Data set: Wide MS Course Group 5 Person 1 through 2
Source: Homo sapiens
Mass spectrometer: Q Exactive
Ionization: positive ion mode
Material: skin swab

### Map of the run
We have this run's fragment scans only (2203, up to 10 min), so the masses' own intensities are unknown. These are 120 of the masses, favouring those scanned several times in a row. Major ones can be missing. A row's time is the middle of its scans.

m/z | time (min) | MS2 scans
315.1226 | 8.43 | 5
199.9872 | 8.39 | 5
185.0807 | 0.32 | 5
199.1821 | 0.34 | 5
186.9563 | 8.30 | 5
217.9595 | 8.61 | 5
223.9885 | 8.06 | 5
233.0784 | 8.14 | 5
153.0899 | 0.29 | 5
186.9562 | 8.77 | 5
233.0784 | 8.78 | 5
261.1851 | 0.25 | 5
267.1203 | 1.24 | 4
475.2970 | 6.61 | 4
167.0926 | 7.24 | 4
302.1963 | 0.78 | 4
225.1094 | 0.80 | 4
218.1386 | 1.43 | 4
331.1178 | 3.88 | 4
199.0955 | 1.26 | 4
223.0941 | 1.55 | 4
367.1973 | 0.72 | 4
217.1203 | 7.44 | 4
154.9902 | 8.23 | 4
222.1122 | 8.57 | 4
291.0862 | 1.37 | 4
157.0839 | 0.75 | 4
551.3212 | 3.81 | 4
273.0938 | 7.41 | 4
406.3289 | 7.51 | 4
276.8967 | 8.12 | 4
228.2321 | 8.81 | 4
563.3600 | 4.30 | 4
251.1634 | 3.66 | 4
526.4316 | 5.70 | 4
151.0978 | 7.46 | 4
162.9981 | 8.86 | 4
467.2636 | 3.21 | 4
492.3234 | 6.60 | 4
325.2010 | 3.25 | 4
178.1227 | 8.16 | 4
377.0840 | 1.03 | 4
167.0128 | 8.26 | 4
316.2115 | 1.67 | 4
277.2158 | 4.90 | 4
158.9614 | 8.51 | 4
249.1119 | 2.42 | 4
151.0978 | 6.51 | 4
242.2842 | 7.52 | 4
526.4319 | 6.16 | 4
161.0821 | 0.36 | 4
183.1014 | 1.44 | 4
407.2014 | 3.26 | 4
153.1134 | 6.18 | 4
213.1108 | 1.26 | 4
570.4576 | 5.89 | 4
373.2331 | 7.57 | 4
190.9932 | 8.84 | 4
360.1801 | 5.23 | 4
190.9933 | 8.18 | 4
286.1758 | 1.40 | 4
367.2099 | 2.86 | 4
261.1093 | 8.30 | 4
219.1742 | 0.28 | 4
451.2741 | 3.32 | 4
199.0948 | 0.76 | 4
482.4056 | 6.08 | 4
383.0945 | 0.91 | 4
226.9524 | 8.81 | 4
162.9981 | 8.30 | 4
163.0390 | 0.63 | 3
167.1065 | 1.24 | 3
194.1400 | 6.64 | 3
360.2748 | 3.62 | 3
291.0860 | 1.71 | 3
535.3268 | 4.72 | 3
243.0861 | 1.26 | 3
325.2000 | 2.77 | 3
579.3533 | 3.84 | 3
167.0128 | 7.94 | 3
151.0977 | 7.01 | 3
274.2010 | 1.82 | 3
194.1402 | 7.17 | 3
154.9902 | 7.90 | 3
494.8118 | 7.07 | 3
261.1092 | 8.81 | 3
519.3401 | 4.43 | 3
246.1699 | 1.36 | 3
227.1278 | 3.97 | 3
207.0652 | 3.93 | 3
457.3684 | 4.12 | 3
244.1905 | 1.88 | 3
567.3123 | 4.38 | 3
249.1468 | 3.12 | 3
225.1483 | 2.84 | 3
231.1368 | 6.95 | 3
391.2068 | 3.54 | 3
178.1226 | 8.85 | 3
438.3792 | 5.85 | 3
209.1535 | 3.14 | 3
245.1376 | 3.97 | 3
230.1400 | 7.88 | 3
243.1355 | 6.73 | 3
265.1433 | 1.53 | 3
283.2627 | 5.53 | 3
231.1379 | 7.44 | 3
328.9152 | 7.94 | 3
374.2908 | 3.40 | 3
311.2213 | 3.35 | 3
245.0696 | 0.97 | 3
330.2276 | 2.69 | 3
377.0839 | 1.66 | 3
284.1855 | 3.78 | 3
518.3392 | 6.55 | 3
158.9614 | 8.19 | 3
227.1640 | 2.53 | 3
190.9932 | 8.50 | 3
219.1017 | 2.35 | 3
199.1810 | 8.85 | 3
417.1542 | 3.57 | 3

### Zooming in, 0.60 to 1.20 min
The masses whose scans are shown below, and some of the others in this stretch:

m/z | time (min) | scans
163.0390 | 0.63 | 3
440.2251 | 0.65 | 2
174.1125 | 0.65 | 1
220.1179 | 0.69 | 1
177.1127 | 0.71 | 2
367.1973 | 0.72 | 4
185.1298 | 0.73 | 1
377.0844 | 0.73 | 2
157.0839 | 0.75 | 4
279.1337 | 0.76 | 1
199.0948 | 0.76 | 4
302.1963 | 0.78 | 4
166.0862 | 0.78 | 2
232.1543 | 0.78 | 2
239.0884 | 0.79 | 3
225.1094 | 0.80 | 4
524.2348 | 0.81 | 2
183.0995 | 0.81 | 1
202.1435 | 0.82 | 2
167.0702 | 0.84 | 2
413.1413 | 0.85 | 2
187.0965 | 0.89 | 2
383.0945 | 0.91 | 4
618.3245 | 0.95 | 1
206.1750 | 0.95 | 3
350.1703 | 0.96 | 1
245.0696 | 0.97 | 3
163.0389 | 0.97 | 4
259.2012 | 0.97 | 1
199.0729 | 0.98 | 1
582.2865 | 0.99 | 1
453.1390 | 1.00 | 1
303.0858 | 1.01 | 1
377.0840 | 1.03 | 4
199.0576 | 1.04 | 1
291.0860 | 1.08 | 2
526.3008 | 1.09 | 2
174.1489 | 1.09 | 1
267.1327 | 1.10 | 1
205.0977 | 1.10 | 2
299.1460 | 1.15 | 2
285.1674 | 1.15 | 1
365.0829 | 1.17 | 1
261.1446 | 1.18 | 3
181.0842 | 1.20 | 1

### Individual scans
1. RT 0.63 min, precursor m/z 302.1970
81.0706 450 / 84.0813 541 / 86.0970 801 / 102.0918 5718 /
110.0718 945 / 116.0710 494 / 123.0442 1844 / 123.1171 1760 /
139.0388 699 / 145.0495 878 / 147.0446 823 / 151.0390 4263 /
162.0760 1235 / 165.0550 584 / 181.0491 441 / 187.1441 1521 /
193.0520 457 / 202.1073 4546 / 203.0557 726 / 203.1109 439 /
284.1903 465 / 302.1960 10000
Best ion formula, uncertain: C15H28NO5+.
Chance of each structure for C15H27NO5 [M+H]+: 0.41 CC1(C)CC(O)CC(C)(C)N1CCOC(=O)CCC(=O)O | 0.08 CC1(C)CC(OC(=O)CCC(=O)O)CC(C)(C)N1CCO | 0.51 something else
Peak formulas, by exact mass: 81.0706 C6H9+ | 84.0813 C5H10N+ | 86.0970 C5H12N+ | 102.0918 C5H12NO+ | 116.0710 C5H10NO2+ | 123.0442 C7H7O2+ | 123.1171 C9H15+ | 139.0388 C7H7O3+ | 145.0495 C6H9O4+ | 147.0446 C9H7O2+ | 151.0390 C8H7O3+ | 162.0760 C6H12NO4+ | 165.0550 C9H9O3+ | 202.1073 C9H16NO4+ | 302.1960 C15H28NO5+ (precursor)

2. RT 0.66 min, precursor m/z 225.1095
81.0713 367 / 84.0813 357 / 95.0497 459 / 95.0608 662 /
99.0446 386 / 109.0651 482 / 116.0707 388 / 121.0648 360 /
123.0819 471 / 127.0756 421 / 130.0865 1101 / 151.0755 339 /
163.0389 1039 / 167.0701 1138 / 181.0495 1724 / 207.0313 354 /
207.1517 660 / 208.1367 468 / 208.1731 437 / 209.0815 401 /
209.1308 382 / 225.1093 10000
Small ions: 127.0756 C7H11O2+, 116.0707 C5H10NO2+, 99.0446 C5H7O2+, 95.0608 C5H7N2+.

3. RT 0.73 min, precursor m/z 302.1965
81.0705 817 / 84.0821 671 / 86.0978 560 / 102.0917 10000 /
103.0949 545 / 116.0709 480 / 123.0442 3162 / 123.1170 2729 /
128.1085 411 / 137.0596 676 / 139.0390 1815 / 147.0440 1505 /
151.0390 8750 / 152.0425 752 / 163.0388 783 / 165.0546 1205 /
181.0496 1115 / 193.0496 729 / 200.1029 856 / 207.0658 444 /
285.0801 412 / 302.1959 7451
[M+H]+ of C15H27NO5; best candidate, uncertain: CC1(C)CC(OC(=O)CCC(=O)O)CC(C)(C)N1CCO.
Chance of each structure for C15H27NO5 [M+H]+: 0.69 CC1(C)CC(OC(=O)CCC(=O)O)CC(C)(C)N1CCO | 0.31 something else
Peak formulas, by exact mass: 81.0705 C6H9+ | 102.0917 C5H12NO+ | 116.0709 C5H10NO2+ | 123.0442 C7H7O2+ | 123.1170 C9H15+ | 137.0596 C8H9O2+ | 139.0390 C7H7O3+ | 147.0440 C9H7O2+ | 151.0390 C8H7O3+ | 163.0388 C9H7O3+ | 165.0546 C9H9O3+ | 302.1959 C15H28NO5+ (precursor)

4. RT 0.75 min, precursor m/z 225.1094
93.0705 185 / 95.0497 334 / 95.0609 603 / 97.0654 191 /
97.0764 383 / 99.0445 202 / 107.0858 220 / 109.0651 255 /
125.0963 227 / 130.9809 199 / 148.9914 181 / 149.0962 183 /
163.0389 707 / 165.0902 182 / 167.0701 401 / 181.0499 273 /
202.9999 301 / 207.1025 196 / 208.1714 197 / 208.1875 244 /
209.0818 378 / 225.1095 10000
Best ion formula, uncertain: C10H18NaO4+. A better scan would help confirm this.

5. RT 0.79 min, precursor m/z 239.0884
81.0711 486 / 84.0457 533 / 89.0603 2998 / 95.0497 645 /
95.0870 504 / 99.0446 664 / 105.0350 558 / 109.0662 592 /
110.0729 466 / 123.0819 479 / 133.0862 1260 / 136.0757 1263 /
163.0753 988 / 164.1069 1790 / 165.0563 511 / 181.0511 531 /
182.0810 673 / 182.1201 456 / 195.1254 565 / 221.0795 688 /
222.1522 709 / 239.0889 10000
Best ion formula, uncertain: C10H16NaO5+. A better scan would help confirm this.

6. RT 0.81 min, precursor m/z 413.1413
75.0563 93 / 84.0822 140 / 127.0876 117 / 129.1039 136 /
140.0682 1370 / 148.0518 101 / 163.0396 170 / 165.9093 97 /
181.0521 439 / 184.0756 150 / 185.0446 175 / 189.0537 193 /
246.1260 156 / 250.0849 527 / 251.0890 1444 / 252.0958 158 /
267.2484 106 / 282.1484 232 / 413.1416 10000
Ion formula C17H26NaO10+; adduct and structure open. A better scan would help confirm this.

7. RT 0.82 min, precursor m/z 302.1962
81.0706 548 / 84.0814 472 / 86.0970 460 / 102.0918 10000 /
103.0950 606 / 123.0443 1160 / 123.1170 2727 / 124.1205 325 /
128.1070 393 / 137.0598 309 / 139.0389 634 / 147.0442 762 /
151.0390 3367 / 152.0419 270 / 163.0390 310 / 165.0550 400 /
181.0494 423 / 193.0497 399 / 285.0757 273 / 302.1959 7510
[M+H]+ of C15H27NO5, probably CC1(C)CC(OC(=O)CCC(=O)O)CC(C)(C)N1CCO.
Chance of each structure for C15H27NO5 [M+H]+: 0.71 CC1(C)CC(OC(=O)CCC(=O)O)CC(C)(C)N1CCO | 0.29 something else
Peak formulas, by exact mass: 81.0706 C6H9+ | 84.0814 C5H10N+ tetrahydropyridinium (piperidine type) | 86.0970 C5H12N+ | 102.0918 C5H12NO+ | 123.0443 C7H7O2+ | 123.1170 C9H15+ | 139.0389 C7H7O3+ | 147.0442 C9H7O2+ | 151.0390 C8H7O3+ | 165.0550 C9H9O3+ | 302.1959 C15H28NO5+ (precursor)

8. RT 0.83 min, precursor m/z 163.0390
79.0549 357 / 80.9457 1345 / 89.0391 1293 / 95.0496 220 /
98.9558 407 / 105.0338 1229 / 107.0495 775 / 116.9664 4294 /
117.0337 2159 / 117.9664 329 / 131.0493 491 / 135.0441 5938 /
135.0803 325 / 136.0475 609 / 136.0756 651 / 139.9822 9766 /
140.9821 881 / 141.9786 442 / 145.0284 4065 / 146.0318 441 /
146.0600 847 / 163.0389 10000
Ion C9H7O3+, likely [M+H]+ of C9H6O3; structure open.

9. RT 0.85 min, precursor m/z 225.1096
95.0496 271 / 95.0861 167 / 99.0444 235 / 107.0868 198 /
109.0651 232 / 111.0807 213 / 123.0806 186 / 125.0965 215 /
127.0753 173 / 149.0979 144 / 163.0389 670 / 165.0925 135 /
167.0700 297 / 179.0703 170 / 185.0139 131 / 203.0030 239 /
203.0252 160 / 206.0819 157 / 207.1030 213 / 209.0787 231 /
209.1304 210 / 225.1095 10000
Best ion formula, uncertain: C10H18NaO4+. A better scan would help confirm this.

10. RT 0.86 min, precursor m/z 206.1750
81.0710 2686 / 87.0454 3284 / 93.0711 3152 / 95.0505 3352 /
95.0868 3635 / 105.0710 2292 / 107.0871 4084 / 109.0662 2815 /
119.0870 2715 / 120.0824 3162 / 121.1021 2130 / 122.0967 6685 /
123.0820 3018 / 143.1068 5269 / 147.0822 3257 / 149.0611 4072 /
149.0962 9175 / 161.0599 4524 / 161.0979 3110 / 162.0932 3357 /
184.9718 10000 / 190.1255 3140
Best ion formula, uncertain: C10H24NO3+. A better scan would help confirm this. Some main peaks are unassigned, so the spectrum may be mixed.

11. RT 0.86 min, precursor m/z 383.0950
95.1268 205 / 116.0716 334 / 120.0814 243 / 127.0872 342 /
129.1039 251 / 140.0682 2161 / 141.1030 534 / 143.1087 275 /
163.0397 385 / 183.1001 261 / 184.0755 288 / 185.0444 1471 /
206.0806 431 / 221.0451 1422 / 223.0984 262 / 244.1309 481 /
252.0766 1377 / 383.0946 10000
Small ions: 141.1030 C7H13N2O+, 127.0872 C6H11N2O+, 120.0814 C8H10N+.

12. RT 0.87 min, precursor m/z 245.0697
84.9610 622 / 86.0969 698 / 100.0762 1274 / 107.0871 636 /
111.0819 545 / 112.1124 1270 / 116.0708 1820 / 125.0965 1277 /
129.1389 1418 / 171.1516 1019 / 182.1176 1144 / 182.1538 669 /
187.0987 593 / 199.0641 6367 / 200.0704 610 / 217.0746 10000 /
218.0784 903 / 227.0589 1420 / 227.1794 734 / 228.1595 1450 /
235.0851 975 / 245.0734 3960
Likely metal adduct ion. A better scan would help confirm this.

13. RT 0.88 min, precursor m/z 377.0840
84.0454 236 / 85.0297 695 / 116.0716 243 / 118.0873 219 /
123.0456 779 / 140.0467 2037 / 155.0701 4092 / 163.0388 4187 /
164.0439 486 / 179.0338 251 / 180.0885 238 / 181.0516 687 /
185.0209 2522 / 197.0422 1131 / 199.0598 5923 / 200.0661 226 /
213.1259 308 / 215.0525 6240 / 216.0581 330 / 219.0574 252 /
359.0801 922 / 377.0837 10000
Likely Chlorogenic Acid, O=C(C=Cc1ccc(O)c(O)c1)OC1CC(O)(C(=O)O)CC(O)C1O or a close isomer (C16H18O9, [M+Na]+). A better scan would help confirm this.
Chance of each structure for C16H18O9 [M+Na]+: 0.25 Chlorogenic Acid, O=C(C=Cc1ccc(O)c(O)c1)OC1CC(O)(C(=O)O)CC(O)C1O | 0.07 Cryptochlorogenic acid, O=C(C=Cc1ccc(O)c(O)c1)OC1C(O)CC(O)(C(=O)O)CC1O | 0.05 O=COC1(O)CC(O)C(OC(=O)C=Cc2ccc(O)c(O)c2)C(O)C1 | 0.05 1-Caffeoylquinic acid, O=C(C=Cc1ccc(O)c(O)c1)OC1(C(=O)O)CC(O)C(O)C(O)C1 | 0.03 O=C(C=Cc1ccc(O)c(O)c1)OC1CC(O)C(C(=O)O)C(O)C1O | 0.55 something else
Peak formulas, by exact mass: 140.0467 C7H8O3+• | 155.0701 C8H11O3+ | 163.0388 C9H7O3+ | 179.0338 C9H7O4+ | 185.0209 C9H6NaO3+ | 197.0422 C7H10NaO5+ | 199.0598 C9H11O5+ | 215.0525 C7H12NaO6+ | 377.0837 C16H18NaO9+ (precursor)

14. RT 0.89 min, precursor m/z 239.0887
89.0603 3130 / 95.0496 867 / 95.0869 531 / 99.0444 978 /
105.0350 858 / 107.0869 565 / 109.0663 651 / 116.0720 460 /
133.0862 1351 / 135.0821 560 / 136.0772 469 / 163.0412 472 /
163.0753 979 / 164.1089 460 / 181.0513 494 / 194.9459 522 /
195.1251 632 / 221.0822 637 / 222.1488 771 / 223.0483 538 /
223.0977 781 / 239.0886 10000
Best ion formula, uncertain: C10H16NaO5+. A better scan would help confirm this.

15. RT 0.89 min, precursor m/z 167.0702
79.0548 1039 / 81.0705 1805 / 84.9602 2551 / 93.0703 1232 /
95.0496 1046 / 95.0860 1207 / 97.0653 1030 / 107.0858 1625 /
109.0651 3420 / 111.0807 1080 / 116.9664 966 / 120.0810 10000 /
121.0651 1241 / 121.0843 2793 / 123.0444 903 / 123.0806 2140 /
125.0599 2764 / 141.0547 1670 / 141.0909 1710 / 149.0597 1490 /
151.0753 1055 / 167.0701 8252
Neutral losses: H2O to 149.0597, C2H2O to 125.0599, CH2O2 to 121.0651, C3H2O3 to 81.0705. Small ions: 141.0547 C7H9O3+, 125.0599 C7H9O2+, 123.0444 C7H7O2+, 121.0651 C8H9O+, 111.0807 C7H11O+, 109.0651 C7H9O+, 107.0858 C8H11+, 97.0653 C6H9O+, 95.0860 C7H11+, 95.0496 C6H7O+, 93.0703 C7H9+, 81.0705 C6H9+, 79.0548 C6H7+.

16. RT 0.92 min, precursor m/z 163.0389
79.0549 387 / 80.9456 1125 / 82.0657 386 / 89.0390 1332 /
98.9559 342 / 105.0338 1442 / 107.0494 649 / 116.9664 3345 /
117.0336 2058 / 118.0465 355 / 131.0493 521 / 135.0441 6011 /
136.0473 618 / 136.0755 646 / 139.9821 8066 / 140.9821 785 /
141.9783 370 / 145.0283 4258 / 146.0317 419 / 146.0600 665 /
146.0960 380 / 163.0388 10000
Ion C9H7O3+, likely [M+H]+ of C9H6O3; structure open.
Chance of each structure: 0.06 Caffeic acid, O=C(O)C=Cc1ccc(O)c(O)c1 as [M+H-H2O]+ | 0.05 3a,4-dihydroindene-1,2,3-trione, O=C1C(=O)C2=CC=CCC2C1=O as [M+H]+ | 0.03 2-hydroxycyclohepta[b]furan-8-one, O=c1ccccc2cc(O)oc12 as [M+H]+ | 0.86 something else
Peak formulas, by exact mass: 79.0549 C6H7+ (C3O3 lost) | 89.0390 C7H5+ (C2H2O3 lost) | 105.0338 C7H5O+ (C2H2O2 lost) | 107.0494 C7H7O+ (C2O2 lost) | 117.0336 C8H5O+ (CH2O2 lost) | 135.0441 C8H7O2+ (CO lost) | 145.0283 C9H5O2+ (H2O lost) | 163.0388 C9H7O3+ (precursor)

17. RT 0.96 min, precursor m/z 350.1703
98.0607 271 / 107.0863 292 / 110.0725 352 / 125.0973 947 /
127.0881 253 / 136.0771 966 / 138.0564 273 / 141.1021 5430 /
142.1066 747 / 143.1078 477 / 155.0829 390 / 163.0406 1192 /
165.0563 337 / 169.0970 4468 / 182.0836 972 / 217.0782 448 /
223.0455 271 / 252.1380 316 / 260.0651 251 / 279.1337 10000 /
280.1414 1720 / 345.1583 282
Best ion formula, uncertain: C17H24N3O5+.
Chance of each structure for C17H23N3O5 [M+H]+: 0.17 Ala-Pro-Tyr, CC(N)C(=O)N1CCCC1C(=O)NC(Cc1ccc(O)cc1)C(=O)O | 0.08 CNCC(=O)N1CCCC1C(=O)NC(Cc1ccc(O)cc1)C(=O)O (in silico) | 0.75 something else
Peak formulas, by exact mass: 141.1021 C7H13N2O+ | 169.0970 C8H13N2O2+ | 279.1337 C14H19N2O4+ (C3H5NO lost) | 280.1414 C14H20N2O4+•

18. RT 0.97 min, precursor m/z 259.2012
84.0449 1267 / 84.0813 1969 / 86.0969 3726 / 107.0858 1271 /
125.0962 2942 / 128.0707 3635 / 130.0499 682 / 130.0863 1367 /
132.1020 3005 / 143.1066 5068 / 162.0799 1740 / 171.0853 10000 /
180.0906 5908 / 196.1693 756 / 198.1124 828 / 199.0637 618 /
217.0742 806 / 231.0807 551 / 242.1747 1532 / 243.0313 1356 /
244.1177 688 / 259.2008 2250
Neutral losses: NH3 to 242.1747. Small ions: 143.1066 C8H15O2+, 132.1020 C6H14NO2+, 130.0863 C6H12NO2+, 130.0499 C5H8NO3+, 128.0707 C6H10NO2+, 86.0969 C5H12N+, 84.0813 C5H10N+, 84.0449 C4H6NO+. Often a marker: 86.0969 (leucine or isoleucine immonium), 84.0813 (lysine or pipecolate immonium); isomers are possible.

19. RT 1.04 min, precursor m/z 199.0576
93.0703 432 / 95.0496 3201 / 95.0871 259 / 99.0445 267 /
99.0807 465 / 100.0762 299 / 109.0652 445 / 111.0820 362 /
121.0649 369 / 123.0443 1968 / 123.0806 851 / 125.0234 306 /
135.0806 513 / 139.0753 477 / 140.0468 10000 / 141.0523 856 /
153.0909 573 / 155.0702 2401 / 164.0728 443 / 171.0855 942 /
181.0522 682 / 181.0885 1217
Best ion formula, uncertain: C7H12NaO5+. The call may need more than this one scan.
Peak formulas, by exact mass: 95.0496 C6H7O+ | 123.0443 C7H7O2+ | 140.0468 C7H8O3+•

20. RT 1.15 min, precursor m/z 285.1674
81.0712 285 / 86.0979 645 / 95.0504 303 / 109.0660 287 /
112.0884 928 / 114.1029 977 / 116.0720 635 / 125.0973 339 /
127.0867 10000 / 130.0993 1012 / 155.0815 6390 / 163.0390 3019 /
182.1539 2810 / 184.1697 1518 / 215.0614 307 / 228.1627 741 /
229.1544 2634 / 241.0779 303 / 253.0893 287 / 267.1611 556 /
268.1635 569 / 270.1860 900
Small ions: 127.0867 C6H11N2O+.

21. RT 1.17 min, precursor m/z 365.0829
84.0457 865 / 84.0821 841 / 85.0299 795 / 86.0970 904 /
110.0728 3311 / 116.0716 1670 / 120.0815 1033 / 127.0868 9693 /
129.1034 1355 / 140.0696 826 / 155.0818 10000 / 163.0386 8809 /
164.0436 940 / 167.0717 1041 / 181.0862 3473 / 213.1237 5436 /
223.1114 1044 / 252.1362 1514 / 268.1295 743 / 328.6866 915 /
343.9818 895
Small ions: 155.0818 C7H11N2O2+, 127.0868 C6H11N2O+, 120.0815 C8H10N+, 86.0970 C5H12N+. Formula candidates: C12H17N2O11+, score 0.43.

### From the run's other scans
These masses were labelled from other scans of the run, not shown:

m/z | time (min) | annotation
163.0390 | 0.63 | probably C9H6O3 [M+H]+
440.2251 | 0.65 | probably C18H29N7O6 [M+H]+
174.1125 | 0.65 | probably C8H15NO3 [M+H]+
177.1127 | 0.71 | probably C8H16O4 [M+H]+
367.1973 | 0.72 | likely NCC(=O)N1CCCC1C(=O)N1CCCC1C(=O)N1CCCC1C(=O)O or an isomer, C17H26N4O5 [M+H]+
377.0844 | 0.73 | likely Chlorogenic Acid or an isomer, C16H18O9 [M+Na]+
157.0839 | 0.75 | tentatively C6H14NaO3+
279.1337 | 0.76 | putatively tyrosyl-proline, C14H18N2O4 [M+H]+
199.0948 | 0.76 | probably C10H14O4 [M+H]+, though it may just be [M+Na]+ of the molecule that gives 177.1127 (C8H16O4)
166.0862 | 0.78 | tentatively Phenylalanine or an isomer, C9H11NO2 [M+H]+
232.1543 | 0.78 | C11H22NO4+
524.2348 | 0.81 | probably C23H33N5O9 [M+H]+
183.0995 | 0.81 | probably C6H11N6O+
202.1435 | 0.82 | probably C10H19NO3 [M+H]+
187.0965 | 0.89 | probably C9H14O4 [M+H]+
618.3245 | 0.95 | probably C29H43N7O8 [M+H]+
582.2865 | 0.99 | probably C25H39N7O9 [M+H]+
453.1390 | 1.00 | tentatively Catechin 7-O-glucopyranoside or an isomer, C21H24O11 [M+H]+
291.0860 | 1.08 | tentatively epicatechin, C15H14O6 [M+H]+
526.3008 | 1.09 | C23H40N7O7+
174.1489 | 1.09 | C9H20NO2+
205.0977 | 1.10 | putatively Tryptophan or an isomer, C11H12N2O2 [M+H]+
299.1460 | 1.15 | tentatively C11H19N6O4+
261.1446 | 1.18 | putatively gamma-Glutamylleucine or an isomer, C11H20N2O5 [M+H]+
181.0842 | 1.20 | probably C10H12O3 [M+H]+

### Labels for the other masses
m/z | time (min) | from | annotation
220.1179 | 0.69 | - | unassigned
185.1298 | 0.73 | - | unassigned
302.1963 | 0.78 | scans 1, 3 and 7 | likely CC1(C)CC(OC(=O)CCC(=O)O)CC(C)(C)N1CCO, C15H27NO5 [M+H]+, usually a lab contaminant
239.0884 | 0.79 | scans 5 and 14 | tentatively C10H16NaO5+
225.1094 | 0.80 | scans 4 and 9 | tentatively C10H18NaO4+
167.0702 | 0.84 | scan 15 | unassigned
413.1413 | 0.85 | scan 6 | probably C17H26NaO10+
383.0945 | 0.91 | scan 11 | unassigned
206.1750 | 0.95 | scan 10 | tentatively C10H24NO3+ (the spectrum may be mixed)
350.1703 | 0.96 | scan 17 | tentatively C17H24N3O5+
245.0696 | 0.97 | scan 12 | probably a metal adduct ion
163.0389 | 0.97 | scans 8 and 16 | probably C9H6O3 [M+H]+
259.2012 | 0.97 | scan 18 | unassigned
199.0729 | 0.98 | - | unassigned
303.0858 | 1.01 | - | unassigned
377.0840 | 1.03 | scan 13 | likely Chlorogenic Acid or an isomer, C16H18O9 [M+Na]+
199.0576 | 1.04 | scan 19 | tentatively C7H12NaO5+
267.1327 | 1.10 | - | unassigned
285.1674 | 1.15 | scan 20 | unassigned
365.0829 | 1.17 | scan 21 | unassigned